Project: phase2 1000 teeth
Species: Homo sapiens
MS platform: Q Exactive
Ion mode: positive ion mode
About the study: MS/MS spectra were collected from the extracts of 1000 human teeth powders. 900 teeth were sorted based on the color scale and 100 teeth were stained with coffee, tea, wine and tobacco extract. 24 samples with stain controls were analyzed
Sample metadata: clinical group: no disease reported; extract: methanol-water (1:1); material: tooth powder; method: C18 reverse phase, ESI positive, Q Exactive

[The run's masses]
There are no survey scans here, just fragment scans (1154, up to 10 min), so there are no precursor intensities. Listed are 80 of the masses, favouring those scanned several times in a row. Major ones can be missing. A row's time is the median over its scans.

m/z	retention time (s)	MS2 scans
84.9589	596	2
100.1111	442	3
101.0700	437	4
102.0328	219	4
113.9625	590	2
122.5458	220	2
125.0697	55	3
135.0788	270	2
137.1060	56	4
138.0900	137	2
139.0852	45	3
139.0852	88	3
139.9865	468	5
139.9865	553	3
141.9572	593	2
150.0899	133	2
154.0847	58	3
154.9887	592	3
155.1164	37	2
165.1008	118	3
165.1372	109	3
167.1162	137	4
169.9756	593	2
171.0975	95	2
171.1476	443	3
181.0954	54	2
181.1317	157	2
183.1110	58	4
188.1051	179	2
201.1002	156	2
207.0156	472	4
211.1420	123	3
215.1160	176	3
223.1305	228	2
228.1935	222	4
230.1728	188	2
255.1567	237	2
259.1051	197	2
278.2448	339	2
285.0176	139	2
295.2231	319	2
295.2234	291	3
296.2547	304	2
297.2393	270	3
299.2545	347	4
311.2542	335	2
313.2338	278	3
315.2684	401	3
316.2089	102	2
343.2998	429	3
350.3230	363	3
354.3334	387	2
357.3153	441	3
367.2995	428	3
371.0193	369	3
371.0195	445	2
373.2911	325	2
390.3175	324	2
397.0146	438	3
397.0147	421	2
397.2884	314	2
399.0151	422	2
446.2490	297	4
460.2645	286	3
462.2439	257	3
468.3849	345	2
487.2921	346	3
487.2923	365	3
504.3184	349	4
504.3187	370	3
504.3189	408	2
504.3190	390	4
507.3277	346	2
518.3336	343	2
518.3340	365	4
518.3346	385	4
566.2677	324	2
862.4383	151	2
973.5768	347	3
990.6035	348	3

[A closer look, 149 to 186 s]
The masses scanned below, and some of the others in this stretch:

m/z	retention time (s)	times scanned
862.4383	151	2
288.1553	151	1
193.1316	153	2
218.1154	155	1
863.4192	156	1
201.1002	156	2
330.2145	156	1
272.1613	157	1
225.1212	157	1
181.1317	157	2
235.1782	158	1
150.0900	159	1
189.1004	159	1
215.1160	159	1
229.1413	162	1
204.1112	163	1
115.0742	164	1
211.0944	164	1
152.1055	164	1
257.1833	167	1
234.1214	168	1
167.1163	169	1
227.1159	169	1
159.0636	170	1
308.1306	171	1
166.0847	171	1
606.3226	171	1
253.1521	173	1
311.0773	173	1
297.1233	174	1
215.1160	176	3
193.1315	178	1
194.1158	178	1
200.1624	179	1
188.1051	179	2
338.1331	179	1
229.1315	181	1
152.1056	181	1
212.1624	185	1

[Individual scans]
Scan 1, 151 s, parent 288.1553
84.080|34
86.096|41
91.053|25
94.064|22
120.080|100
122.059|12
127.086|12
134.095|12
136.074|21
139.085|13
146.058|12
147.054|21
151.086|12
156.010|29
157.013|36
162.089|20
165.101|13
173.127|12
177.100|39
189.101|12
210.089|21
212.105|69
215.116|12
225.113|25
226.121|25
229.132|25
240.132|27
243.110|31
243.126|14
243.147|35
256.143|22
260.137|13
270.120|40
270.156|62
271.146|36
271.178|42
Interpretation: Low-mass fragments fit 173.127 C8H17N2O2+, 165.101 C9H13N2O+, 162.089 C10H12NO+, 139.085 C7H11N2O+, 136.074 C8H10NO+, 134.095 C9H12N+, 127.086 C6H11N2O+, 122.059 C7H8NO+, 120.080 C8H10N+, 94.064 C6H8N+, 91.053 C7H7+, 86.096 C5H12N+, 84.080 C5H10N+. Often a marker: 136.074 (tyrosine immonium), 120.080 (phenylalanine immonium), 91.053 (benzyl or tropylium); isomers are possible.

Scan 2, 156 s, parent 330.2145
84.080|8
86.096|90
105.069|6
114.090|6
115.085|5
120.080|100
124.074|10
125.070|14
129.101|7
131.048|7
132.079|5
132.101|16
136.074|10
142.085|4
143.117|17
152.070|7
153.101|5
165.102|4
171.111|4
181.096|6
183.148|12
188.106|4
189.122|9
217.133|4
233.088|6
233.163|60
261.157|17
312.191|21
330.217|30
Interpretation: The ion is C19H28N3O2+.
Peak formulas, by exact mass: 84.080 C5H10N+ | 86.096 C5H12N+ | 105.069 C8H9+ | 114.090 C6H12NO+ | 115.085 C5H11N2O+ | 120.080 C8H10N+ | 124.074 C7H10NO+ | 125.070 C6H9N2O+ | 129.101 C6H13N2O+ | 131.048 C9H7O+ (C10H21N3O lost) | 132.079 C9H10N+ (C10H18N2O2 lost) | 132.101 C6H14NO2+ (C13H14N2 lost) | 136.074 C8H10NO+ (C11H18N2O lost) | 142.085 C7H12NO2+ (C12H16N2 lost) | 143.117 C7H15N2O+ (C12H13NO lost) | 152.070 C8H10NO2+ (C11H18N2 lost) | 153.101 C8H13N2O+ (C11H15NO lost) | 181.096 C9H13N2O2+ (C10H15N lost) | 183.148 C10H19N2O+ (C9H9NO lost) | 233.163 C14H21N2O+ (C5H7NO lost) | 261.157 C15H21N2O2+ (C4H7N lost) | 330.217 C19H28N3O2+ (precursor)

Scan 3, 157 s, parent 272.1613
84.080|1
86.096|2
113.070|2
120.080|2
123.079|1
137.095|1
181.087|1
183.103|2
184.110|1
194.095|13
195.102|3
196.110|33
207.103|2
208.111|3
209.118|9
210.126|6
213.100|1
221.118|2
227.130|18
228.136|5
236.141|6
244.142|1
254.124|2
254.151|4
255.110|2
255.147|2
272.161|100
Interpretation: Likely formula C17H21NO2 ([M+H]+, ion C17H22NO2+).
Peak formulas, by exact mass: 86.096 C5H12N+ (C12H10O2 lost) | 120.080 C8H10N+ (C9H12O2 lost) | 137.095 C9H13O+ (C8H9NO lost) | 194.095 C14H12N+ | 196.110 C14H14N+ (C3H8O2 lost) | 208.111 C15H14N+ | 209.118 C15H15N+• | 210.126 C15H16N+ (C2H6O2 lost) | 236.141 C17H18N+ (2 H2O lost) | 254.151 C17H20NO+ (H2O lost) | 272.161 C17H22NO2+ (precursor)

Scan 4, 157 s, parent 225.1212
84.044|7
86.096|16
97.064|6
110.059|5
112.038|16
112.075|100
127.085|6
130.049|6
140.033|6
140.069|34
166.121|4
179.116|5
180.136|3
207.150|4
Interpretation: Likely formula C11H16N2O3 ([M+H]+, ion C11H17N2O3+).
Peak formulas, by exact mass: 84.044 C4H6NO+ (C7H11NO2 lost) | 86.096 C5H12N+ (C6H5NO3 lost) | 97.064 C6H9O+ (C5H8N2O2 lost) | 110.059 C6H8NO+ (C5H9NO2 lost) | 112.038 C5H6NO2+ (C6H11NO lost) | 112.075 C6H10NO+ (C5H7NO2 lost) | 127.085 C6H11N2O+ (C5H6O2 lost) | 130.049 C5H8NO3+ (C6H9N lost) | 140.033 C6H6NO3+ (C5H11N lost) | 140.069 C7H10NO2+ (C4H7NO lost) | 179.116 C10H15N2O+ (CH2O2 lost)

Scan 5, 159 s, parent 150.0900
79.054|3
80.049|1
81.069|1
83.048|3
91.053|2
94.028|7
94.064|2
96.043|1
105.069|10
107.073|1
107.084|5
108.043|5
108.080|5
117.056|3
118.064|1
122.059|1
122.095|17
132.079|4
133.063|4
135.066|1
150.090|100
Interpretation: The ion is C9H12NO+.
Peak formulas, by exact mass: 79.054 C6H7+ (C3H5NO lost) | 80.049 C5H6N+ (C4H6O lost) | 83.048 C5H7O+ (C4H5N lost) | 91.053 C7H7+ (C2H5NO lost) | 94.028 C5H4NO+ (C4H8 lost) | 94.064 C6H8N+ (C3H4O lost) | 105.069 C8H9+ (CH3NO lost) | 107.084 C8H11+ (HNCO lost) | 108.043 C6H6NO+ (C3H6 lost) | 108.080 C7H10N+ (C2H2O lost) | 117.056 C8H7N+• | 118.064 C8H8N+ (CH4O lost) | 122.059 C7H8NO+ (C2H4 lost) | 122.095 C8H12N+ (CO lost) | 132.079 C9H10N+ (H2O lost) | 133.063 C9H9O+ (NH3 lost) | 150.090 C9H12NO+ (precursor)

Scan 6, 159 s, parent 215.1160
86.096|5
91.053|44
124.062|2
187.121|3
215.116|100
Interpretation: Likely formula C13H14N2O ([M+H]+, ion C13H15N2O+).
Peak formulas, by exact mass: 91.053 C7H7+ (C6H8N2O lost) | 187.121 C12H15N2+ (CO lost) | 215.116 C13H15N2O+ (precursor)

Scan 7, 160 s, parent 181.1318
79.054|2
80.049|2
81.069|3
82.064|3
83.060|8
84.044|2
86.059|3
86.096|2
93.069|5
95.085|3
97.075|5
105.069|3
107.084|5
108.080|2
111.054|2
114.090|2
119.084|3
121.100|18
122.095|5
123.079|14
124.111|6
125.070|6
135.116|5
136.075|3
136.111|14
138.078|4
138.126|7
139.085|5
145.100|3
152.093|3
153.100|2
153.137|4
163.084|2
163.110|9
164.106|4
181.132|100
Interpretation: Likely formula C10H16N2O ([M+H]+, ion C10H17N2O+).
Peak formulas, by exact mass: 79.054 C6H7+ (C4H10N2O lost) | 80.049 C5H6N+ (C5H11NO lost) | 81.069 C6H9+ (C4H8N2O lost) | 82.064 C5H8N+ (C5H9NO lost) | 83.060 C4H7N2+ (C6H10O lost) | 84.044 C4H6NO+ (C6H11N lost) | 86.059 C4H8NO+ (C6H9N lost) | 86.096 C5H12N+ (C5H5NO lost) | 93.069 C7H9+ (C3H8N2O lost) | 95.085 C7H11+ (C3H6N2O lost) | 97.075 C5H9N2+ (C5H8O lost) | 105.069 C8H9+ (C2H8N2O lost) | 107.084 C8H11+ (C2H6N2O lost) | 108.080 C7H10N+ (C3H7NO lost) | 111.054 C5H7N2O+ (C5H10 lost) | 114.090 C6H12NO+ (C4H5N lost) | 119.084 C9H11+ (CH6N2O lost) | 121.100 C9H13+ (CH4N2O lost) | 122.095 C8H12N+ (C2H5NO lost) | 123.079 C8H11O+ (C2H6N2 lost) | 124.111 C8H14N+ (C2H3NO lost) | 125.070 C6H9N2O+ (C4H8 lost) | 136.075 C8H10NO+ (C2H7N lost) | 136.111 C9H14N+ (CH3NO lost) | 138.078 C7H10N2O+• | 138.126 C9H16N+ (HNCO lost) | 139.085 C7H11N2O+ (C3H6 lost) | 152.093 C8H12N2O+• | 153.100 C8H13N2O+ (C2H4 lost) | 153.137 C9H17N2+ (CO lost) | 164.106 C10H14NO+ (NH3 lost) | 181.132 C10H17N2O+ (precursor)

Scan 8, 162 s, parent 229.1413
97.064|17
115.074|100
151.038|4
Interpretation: Ion formula probably C12H21O4+.
Peak formulas, by exact mass: 97.064 C6H9O+ (C6H12O3 lost) | 115.074 C6H11O2+ (C6H10O2 lost)

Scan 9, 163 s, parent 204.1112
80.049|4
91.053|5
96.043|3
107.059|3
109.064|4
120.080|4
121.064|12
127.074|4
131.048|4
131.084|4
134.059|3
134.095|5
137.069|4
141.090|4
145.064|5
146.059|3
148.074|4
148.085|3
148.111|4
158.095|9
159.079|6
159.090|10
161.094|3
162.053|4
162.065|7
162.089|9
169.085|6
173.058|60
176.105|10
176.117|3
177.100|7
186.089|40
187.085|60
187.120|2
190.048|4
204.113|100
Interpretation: Likely formula C11H13N3O ([M+H]+, ion C11H14N3O+).

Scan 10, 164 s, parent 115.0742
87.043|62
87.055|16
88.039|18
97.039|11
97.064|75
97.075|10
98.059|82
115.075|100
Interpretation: The ion is C6H11O2+. Possibly formed in the source.
Peak formulas, by exact mass: 87.043 C4H7O2+ (C2H4 lost) | 97.064 C6H9O+ (H2O lost) | 115.075 C6H11O2+ (precursor)

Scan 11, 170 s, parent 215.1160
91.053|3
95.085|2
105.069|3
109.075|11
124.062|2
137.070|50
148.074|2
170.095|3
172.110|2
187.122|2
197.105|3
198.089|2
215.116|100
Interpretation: Likely formula C13H14N2O ([M+H]+, ion C13H15N2O+).
Peak formulas, by exact mass: 91.053 C7H7+ (C6H8N2O lost) | 105.069 C8H9+ (C5H6N2O lost) | 109.075 C6H9N2+ (C7H6O lost) | 137.070 C7H9N2O+ (C6H6 lost) | 170.095 C12H12N+ (CH3NO lost) | 172.110 C12H14N+ (HNCO lost) | 197.105 C13H13N2+ (H2O lost) | 198.089 C13H12NO+ (NH3 lost) | 215.116 C13H15N2O+ (precursor)
Structure candidates for C13H14N2O [M+H]+, most likely first: Butrepyrazinone, Cc1nc(Cc2ccccc2)c(=O)[nH]c1C: 0.36 | 6-benzyl-3,5-dimethyl-1H-pyrazin-2-one, Cc1nc(C)c(=O)[nH]c1Cc1ccccc1: 0.04 | not listed: 0.60

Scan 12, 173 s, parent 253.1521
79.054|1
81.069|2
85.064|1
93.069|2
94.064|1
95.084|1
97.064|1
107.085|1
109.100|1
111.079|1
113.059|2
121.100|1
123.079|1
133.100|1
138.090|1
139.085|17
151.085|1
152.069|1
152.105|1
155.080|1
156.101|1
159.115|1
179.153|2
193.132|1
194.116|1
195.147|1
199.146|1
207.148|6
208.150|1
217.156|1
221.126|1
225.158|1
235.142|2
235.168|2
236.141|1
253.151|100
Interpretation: The ion is C13H21N2O3+.
Peak formulas, by exact mass: 79.054 C6H7+ (C7H14N2O3 lost) | 81.069 C6H9+ (C7H12N2O3 lost) | 85.064 C5H9O+ (C8H12N2O2 lost) | 93.069 C7H9+ (C6H12N2O3 lost) | 94.064 C6H8N+ (C7H13NO3 lost) | 95.084 C7H11+ (C6H10N2O3 lost) | 97.064 C6H9O+ (C7H12N2O2 lost) | 107.085 C8H11+ (C5H10N2O3 lost) | 109.100 C8H13+ (C5H8N2O3 lost) | 111.079 C7H11O+ (C6H10N2O2 lost) | 113.059 C6H9O2+ (C7H12N2O lost) | 121.100 C9H13+ (C4H8N2O3 lost) | 123.079 C8H11O+ (C5H10N2O2 lost) | 133.100 C10H13+ (C3H8N2O3 lost) | 138.090 C8H12NO+ (C5H9NO2 lost) | 139.085 C7H11N2O+ (C6H10O2 lost) | 151.085 C8H11N2O+ (C5H10O2 lost) | 152.069 C8H10NO2+ (C5H11NO lost) | 152.105 C9H14NO+ (C4H7NO2 lost) | 155.080 C7H11N2O2+ (C6H10O lost) | 156.101 C8H14NO2+ (C5H7NO lost) | 159.115 C12H15+ (CH6N2O3 lost) | 179.153 C11H19N2+ (C2H2O3 lost) | 193.132 C11H17N2O+ (C2H4O2 lost) | 194.116 C11H16NO2+ (C2H5NO lost) | 195.147 C11H19N2O+ (C2H2O2 lost) | 207.148 C12H19N2O+ (CH2O2 lost) | 221.126 C12H17N2O2+ (CH4O lost) | 225.158 C12H21N2O2+ (CO lost) | 235.142 C13H19N2O2+ (H2O lost) | 253.151 C13H21N2O3+ (precursor)

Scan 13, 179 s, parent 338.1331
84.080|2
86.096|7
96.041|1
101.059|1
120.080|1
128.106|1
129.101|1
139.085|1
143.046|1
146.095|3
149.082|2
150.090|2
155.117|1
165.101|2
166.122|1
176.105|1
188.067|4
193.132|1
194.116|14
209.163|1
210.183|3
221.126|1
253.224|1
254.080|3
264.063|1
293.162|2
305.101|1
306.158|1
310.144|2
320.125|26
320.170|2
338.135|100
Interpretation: Low-mass fragments fit 165.101 C9H13N2O+, 150.090 C9H12NO+, 146.095 C10H12N+, 86.096 C5H12N+, 84.080 C5H10N+. Often a marker: 86.096 (leucine or isoleucine immonium); isomers are possible.

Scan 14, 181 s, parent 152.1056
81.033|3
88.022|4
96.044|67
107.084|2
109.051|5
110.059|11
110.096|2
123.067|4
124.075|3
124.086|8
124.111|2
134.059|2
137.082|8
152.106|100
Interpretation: The ion is C9H14NO+.
Peak formulas, by exact mass: 81.033 C5H5O+ (C4H9N lost) | 96.044 C5H6NO+ (C4H8 lost) | 110.059 C6H8NO+ (C3H6 lost) | 124.075 C7H10NO+ (C2H4 lost) | 137.082 C8H11NO+• | 152.106 C9H14NO+ (precursor)

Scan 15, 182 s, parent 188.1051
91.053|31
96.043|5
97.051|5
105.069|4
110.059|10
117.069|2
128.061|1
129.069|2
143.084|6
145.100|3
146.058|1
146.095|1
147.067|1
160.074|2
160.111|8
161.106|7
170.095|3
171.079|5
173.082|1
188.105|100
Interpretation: The ion is C12H14NO+.
Peak formulas, by exact mass: 91.053 C7H7+ (C5H7NO lost) | 96.043 C5H6NO+ (C7H8 lost) | 105.069 C8H9+ (C4H5NO lost) | 110.059 C6H8NO+ (C6H6 lost) | 117.069 C9H9+ (C3H5NO lost) | 129.069 C10H9+ (C2H5NO lost) | 143.084 C11H11+ (CH3NO lost) | 145.100 C11H13+ (HNCO lost) | 146.058 C9H8NO+ (C3H6 lost) | 146.095 C10H12N+ (C2H2O lost) | 160.074 C10H10NO+ (C2H4 lost) | 160.111 C11H14N+ (CO lost) | 170.095 C12H12N+ (H2O lost) | 171.079 C12H11O+ (NH3 lost) | 188.105 C12H14NO+ (precursor)

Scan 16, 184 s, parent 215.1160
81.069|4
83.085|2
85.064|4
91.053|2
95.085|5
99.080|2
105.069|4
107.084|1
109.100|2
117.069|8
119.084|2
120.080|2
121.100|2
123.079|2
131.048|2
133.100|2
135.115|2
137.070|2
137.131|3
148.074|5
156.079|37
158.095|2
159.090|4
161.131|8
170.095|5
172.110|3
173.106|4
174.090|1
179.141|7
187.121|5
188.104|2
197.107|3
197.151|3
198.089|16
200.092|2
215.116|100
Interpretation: Likely formula C13H14N2O ([M+H]+, ion C13H15N2O+).
Peak formulas, by exact mass: 81.069 C6H9+ (C7H6N2O lost) | 83.085 C6H11+ (C7H4N2O lost) | 85.064 C5H9O+ (C8H6N2 lost) | 91.053 C7H7+ (C6H8N2O lost) | 95.085 C7H11+ (C6H4N2O lost) | 99.080 C6H11O+ (C7H4N2 lost) | 105.069 C8H9+ (C5H6N2O lost) | 107.084 C8H11+ (C5H4N2O lost) | 117.069 C9H9+ (C4H6N2O lost) | 119.084 C9H11+ (C4H4N2O lost) | 120.080 C8H10N+ (C5H5NO lost) | 121.100 C9H13+ (C4H2N2O lost) | 123.079 C8H11O+ (C5H4N2 lost) | 131.048 C9H7O+ (C4H8N2 lost) | 133.100 C10H13+ (C3H2N2O lost) | 137.070 C7H9N2O+ (C6H6 lost) | 148.074 C9H10NO+ (C4H5N lost) | 156.079 C11H10N+ (C2H5NO lost) | 158.095 C11H12N+ (C2H3NO lost) | 159.090 C10H11N2+ (C3H4O lost) | 170.095 C12H12N+ (CH3NO lost) | 172.110 C12H14N+ (HNCO lost) | 173.106 C11H13N2+ (C2H2O lost) | 187.121 C12H15N2+ (CO lost) | 198.089 C13H12NO+ (NH3 lost) | 215.116 C13H15N2O+ (precursor)

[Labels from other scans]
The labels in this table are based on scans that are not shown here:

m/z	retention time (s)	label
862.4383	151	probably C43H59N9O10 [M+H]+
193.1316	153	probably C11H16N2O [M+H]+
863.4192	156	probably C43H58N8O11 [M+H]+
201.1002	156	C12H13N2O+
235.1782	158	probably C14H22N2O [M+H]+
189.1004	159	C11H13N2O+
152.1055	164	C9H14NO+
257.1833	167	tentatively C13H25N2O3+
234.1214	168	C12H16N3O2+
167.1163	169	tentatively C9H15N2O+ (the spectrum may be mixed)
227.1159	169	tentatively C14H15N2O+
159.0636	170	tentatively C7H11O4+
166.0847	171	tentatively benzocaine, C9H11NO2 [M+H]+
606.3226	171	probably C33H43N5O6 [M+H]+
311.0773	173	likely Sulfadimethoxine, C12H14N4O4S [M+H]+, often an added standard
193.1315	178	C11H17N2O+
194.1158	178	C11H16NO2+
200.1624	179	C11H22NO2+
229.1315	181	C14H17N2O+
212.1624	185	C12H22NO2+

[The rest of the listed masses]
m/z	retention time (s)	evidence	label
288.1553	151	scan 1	not assigned
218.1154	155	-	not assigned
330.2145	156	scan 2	C19H28N3O2+
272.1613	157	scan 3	probably C17H21NO2 [M+H]+
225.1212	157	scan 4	probably C11H16N2O3 [M+H]+
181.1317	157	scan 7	probably C10H16N2O [M+H]+
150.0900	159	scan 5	C9H12NO+
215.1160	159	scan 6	probably C13H14N2O [M+H]+
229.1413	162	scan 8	tentatively C12H21O4+
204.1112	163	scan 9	probably C11H13N3O [M+H]+
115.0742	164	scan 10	probably C6H11O2+
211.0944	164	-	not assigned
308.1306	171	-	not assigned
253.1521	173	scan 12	C13H21N2O3+
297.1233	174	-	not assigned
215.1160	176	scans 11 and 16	probably C13H14N2O [M+H]+
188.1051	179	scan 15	C12H14NO+
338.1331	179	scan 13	not assigned
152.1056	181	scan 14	C9H14NO+